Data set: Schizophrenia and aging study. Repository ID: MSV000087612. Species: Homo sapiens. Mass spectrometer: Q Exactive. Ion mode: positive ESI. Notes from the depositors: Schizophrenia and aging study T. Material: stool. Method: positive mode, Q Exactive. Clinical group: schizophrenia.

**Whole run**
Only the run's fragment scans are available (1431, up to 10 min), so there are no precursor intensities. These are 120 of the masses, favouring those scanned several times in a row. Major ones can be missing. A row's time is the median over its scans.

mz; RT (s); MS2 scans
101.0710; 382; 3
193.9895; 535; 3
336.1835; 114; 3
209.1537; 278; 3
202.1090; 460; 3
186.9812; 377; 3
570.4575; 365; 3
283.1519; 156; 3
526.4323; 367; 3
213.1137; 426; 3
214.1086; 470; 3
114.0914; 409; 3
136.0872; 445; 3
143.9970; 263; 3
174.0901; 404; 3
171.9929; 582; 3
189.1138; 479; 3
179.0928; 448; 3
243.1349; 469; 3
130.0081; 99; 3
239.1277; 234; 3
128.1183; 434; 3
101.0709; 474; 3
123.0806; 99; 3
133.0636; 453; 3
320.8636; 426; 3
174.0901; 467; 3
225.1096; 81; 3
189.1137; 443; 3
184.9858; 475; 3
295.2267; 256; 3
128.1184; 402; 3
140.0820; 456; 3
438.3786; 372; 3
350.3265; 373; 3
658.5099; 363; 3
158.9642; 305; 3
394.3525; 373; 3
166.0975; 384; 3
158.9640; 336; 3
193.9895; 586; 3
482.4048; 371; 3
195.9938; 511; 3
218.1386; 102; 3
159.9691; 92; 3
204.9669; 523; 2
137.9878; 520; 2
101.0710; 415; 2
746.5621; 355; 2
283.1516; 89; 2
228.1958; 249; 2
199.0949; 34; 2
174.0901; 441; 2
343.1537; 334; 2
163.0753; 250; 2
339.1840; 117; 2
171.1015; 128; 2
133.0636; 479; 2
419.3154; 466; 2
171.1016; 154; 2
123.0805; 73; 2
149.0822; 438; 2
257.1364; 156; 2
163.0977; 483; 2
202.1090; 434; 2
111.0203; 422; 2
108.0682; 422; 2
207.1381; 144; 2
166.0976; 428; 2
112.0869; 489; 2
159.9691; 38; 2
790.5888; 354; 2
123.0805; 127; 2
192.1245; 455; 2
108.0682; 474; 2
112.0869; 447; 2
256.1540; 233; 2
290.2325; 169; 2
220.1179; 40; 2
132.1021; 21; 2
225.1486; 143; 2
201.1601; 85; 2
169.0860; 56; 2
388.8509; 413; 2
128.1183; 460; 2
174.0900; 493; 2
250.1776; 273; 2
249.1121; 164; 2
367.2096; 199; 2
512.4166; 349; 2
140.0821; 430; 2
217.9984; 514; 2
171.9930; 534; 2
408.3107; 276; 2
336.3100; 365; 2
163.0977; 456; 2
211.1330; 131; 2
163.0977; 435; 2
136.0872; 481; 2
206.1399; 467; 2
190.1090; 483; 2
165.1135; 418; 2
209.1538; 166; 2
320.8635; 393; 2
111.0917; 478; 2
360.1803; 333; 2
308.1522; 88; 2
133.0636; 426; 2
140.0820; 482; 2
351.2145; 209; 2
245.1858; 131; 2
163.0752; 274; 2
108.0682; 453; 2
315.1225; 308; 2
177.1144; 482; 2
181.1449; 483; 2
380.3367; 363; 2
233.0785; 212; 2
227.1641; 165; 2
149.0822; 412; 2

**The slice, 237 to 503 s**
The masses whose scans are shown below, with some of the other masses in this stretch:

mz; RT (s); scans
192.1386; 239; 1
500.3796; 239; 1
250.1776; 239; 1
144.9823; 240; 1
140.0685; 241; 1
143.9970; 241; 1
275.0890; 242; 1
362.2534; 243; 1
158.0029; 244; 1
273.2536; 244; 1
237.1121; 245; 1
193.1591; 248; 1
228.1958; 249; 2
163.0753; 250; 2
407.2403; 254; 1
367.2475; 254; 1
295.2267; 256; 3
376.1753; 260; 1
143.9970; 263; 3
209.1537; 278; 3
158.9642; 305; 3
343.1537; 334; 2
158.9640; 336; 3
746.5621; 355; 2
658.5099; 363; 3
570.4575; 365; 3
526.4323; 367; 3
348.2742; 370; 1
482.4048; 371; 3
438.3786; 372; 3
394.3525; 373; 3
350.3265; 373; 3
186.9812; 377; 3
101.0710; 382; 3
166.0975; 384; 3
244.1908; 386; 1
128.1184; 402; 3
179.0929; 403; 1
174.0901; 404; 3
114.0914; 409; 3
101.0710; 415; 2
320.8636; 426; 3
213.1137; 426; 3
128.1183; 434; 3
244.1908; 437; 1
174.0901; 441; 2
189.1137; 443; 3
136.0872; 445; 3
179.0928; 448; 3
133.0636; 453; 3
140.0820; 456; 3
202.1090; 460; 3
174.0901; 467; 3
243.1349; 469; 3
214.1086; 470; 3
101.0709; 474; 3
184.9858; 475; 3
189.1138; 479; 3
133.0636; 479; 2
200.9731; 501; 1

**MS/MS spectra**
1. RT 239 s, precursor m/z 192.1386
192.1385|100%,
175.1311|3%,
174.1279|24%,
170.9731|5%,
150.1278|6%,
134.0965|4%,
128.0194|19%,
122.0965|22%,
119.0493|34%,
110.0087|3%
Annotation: C12H18NO+; most likely C12H17NO as [M+H]+. No structure assigned.
Chance of each structure for C12H17NO [M+H]+:
- DEET, CCN(CC)C(=O)c1cccc(C)c1 (0.35)
- N,N-diethyl-4-methylbenzamide, CCN(CC)C(=O)c1ccc(C)cc1 (0.07)
- other (0.58)
Fragment ions:
- 119.0493 C8H7O+ (loss of C4H11N)
- 122.0965 C8H12N+ (loss of C4H6O)
- 134.0965 C9H12N+ (loss of C3H6O)
- 150.1278 C10H16N+ (loss of C2H2O)
- 174.1279 C12H16N+ (loss of H2O)
- 192.1385 C12H18NO+ (precursor)

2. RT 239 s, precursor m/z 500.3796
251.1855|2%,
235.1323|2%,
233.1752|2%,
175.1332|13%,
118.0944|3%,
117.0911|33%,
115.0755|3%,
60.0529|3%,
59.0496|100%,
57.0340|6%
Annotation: Likely PPG (8), CC(O)COC(C)COC(C)COC(C)COC(C)COC(C)COC(C)COC(C)CO (C24H50O9, [M+NH4]+). Likely class: Organooxygen compounds.
Chance of each structure for C24H50O9 [M+NH4]+:
- PPG (8), CC(O)COC(C)COC(C)COC(C)COC(C)COC(C)COC(C)COC(C)CO (0.71)
- CC(O)COC(C)COC(C)COC(C)COCC(C)OCC(C)OCC(C)OCC(C)O (0.06)
- other (0.23)
Fragment ions:
- 57.0340 C3H5O+
- 59.0496 C3H7O+
- 117.0911 C6H13O2+
- 175.1332 C9H19O3+

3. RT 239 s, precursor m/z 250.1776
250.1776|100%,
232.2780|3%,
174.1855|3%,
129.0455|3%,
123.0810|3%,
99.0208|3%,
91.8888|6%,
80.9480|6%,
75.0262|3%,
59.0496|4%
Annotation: The ion is C13H25NNaO2+. Another ion of the same compound would help confirm this.

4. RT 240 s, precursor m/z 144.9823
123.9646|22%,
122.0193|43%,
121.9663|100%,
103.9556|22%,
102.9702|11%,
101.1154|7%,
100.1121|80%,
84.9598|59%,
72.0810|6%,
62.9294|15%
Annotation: Likely inorganic or metal-containing ion.

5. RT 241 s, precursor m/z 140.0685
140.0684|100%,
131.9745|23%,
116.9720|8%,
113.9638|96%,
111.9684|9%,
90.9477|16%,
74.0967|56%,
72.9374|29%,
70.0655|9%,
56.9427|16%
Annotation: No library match. Formula: undetermined. Low-mass fragments fit 70.0655 C4H8N+.

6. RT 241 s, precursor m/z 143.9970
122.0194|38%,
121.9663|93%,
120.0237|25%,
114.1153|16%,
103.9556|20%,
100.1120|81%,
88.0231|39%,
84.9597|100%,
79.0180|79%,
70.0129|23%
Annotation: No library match. Formula: undetermined. Low-mass fragments fit 79.0180 C5H3O+.

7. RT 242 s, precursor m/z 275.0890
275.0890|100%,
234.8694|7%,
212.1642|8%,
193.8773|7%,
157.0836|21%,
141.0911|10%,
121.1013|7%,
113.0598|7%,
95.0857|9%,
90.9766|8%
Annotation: The ion is C13H16NaO5+. Another ion of the same compound would help confirm this.

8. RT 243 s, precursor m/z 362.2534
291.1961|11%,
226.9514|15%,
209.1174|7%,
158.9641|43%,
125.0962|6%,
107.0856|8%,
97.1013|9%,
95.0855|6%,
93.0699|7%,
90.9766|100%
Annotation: C18H36NO6+; most likely C18H32O6 as [M+NH4]+. No structure assigned. Much of the strong signal is not assigned to this ion.

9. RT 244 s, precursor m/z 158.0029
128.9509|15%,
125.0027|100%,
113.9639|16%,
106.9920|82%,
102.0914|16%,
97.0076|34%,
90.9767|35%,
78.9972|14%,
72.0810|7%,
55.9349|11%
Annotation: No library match. Formula: undetermined.

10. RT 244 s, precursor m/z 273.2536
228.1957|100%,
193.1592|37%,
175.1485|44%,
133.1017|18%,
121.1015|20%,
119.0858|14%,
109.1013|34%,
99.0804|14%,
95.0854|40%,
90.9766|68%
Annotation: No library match. Formula: undetermined. Losses from the precursor: C2H7N to 228.1957. Low-mass fragments fit 109.1013 C8H13+, 99.0804 C6H11O+, 95.0854 C7H11+.

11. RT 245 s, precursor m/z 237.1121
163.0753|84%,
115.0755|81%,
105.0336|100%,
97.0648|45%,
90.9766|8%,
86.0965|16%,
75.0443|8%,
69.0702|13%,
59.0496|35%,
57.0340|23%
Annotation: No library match. Formula: undetermined. Low-mass fragments fit 115.0755 C6H11O2+, 97.0648 C6H9O+, 86.0965 C5H12N+, 75.0443 C3H7O2+, 69.0702 C5H9+, 59.0496 C3H7O+, 57.0340 C3H5O+. Commonly read as 86.0965 (leucine or isoleucine immonium), though other structures fit.

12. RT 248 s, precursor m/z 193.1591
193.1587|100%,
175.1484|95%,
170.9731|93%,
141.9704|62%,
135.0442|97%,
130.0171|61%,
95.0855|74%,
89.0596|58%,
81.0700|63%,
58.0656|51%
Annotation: The ion is C13H21O+.
Fragment ions:
- 81.0700 C6H9+ (loss of C7H12O)
- 95.0855 C7H11+ (loss of C6H10O)
- 175.1484 C13H19+ (loss of H2O)
- 193.1587 C13H21O+ (precursor)

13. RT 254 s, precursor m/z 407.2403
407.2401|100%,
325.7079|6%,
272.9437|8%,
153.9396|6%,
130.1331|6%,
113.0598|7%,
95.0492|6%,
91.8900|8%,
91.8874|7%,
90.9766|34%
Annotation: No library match. Formula: undetermined. Low-mass fragments fit 113.0598 C6H9O2+, 95.0492 C6H7O+.

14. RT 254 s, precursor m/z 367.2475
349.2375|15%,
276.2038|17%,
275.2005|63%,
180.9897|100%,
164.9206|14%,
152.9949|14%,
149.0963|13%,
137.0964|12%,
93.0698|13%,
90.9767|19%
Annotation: Ion formula probably C21H35O5+.

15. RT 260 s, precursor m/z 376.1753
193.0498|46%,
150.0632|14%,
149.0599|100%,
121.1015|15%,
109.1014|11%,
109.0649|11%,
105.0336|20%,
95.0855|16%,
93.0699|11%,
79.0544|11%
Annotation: [M+NH4]+ of C20H22O6; best candidate, uncertain: Triethylene glycol dibenzoate, O=C(OCCOCCOCCOC(=O)c1ccccc1)c1ccccc1.
Chance of each structure for C20H22O6 [M+NH4]+:
- Triethylene glycol dibenzoate, O=C(OCCOCCOCCOC(=O)c1ccccc1)c1ccccc1 (0.52)
- other (0.48)
Fragment ions:
- 79.0544 C6H7+
- 93.0699 C7H9+
- 95.0855 C7H11+
- 105.0336 C7H5O+
- 109.0649 C7H9O+
- 109.1014 C8H13+
- 121.1015 C9H13+
- 149.0599 C9H9O2+
- 193.0498 C10H9O4+ (loss of C10H17NO2)

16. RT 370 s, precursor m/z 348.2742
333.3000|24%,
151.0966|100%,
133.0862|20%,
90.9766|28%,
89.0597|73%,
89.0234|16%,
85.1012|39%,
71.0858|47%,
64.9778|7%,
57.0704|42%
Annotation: Ion formula probably C18H38NO5+.
Fragment ions:
- 57.0704 C4H9+
- 71.0858 C5H11+
- 85.1012 C6H13+
- 89.0234 C3H5O3+
- 151.0966 C6H15O4+ (loss of C12H23NO)

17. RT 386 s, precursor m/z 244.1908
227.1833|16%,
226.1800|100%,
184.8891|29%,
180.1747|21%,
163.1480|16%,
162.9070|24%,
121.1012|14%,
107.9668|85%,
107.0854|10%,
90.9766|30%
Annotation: C13H26NO3+; most likely C13H25NO3 as [M+H]+. No structure assigned.

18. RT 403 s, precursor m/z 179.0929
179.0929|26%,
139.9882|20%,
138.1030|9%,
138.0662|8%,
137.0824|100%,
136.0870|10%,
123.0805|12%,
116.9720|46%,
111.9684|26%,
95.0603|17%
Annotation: C8H11N4O+; most likely C8H10N4O as [M+H]+. No structure assigned. A better scan would help confirm this.
Fragment ions:
- 95.0603 C5H7N2+ (loss of C3H4N2O)
- 136.0870 C7H10N3+ (loss of HNCO)
- 137.0824 C6H9N4+ (loss of C2H2O)
- 138.0662 C6H8N3O+ (loss of C2H3N)
- 179.0929 C8H11N4O+ (precursor)

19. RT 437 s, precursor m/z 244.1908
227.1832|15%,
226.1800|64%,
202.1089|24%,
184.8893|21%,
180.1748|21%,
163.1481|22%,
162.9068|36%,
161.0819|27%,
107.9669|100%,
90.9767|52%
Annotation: C13H26NO3+; most likely C13H25NO3 as [M+H]+. No structure assigned. Much of the strong signal is not assigned to this ion.

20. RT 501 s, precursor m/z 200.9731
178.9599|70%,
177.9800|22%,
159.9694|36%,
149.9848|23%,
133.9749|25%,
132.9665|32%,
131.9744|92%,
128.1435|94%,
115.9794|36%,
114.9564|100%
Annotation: Likely inorganic or metal-containing ion.

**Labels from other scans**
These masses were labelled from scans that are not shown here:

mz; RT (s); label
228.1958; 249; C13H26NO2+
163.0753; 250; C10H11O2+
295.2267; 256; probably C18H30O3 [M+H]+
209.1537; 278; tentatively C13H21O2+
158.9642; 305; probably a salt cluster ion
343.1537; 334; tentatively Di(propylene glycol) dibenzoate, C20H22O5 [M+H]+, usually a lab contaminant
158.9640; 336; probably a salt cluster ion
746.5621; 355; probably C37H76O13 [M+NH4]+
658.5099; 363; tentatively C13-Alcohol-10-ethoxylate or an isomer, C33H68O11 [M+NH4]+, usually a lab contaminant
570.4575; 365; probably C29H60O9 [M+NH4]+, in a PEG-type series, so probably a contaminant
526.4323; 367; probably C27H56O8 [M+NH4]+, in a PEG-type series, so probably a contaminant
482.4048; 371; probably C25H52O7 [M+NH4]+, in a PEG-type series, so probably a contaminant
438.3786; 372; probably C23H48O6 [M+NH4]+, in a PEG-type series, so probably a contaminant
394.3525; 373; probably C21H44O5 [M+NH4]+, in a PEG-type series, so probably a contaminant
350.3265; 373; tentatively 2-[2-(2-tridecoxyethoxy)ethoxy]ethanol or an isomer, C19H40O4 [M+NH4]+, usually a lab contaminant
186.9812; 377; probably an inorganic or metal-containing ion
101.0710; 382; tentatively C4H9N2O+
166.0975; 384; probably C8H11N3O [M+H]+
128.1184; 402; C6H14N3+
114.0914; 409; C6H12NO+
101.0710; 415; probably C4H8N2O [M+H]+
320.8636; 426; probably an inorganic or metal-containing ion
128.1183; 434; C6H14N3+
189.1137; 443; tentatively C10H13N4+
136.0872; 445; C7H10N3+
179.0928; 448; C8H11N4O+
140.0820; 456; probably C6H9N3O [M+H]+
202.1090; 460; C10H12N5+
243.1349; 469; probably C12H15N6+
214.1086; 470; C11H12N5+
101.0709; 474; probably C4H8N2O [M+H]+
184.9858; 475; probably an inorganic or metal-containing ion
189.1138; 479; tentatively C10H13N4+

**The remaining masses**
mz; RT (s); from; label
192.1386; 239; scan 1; probably C12H17NO [M+H]+
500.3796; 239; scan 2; likely PPG (8), C24H50O9 [M+NH4]+, usually a lab contaminant
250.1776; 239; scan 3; probably C13H25NNaO2+
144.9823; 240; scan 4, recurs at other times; probably an inorganic or metal-containing ion (perhaps background, or a peak's tail)
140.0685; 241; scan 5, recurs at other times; no label (perhaps background, or a peak's tail)
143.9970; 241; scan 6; no label
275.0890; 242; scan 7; probably C13H16NaO5+
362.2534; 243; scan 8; probably C18H32O6 [M+NH4]+ (the spectrum may be mixed)
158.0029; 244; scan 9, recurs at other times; no label (perhaps background, or a peak's tail)
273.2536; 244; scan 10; no label
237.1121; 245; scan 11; no label
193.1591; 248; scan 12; C13H21O+
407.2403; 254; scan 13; no label
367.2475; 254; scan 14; tentatively C21H35O5+
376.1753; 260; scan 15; tentatively Triethylene glycol dibenzoate, C20H22O6 [M+NH4]+, usually a lab contaminant
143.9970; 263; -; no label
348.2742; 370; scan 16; tentatively C18H38NO5+
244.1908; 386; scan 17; probably C13H25NO3 [M+H]+
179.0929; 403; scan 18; probably C8H10N4O [M+H]+
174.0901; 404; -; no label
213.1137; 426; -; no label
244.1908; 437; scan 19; probably C13H25NO3 [M+H]+ (the spectrum may be mixed)
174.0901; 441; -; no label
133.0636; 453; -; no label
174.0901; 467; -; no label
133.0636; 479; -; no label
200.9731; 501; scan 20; probably an inorganic or metal-containing ion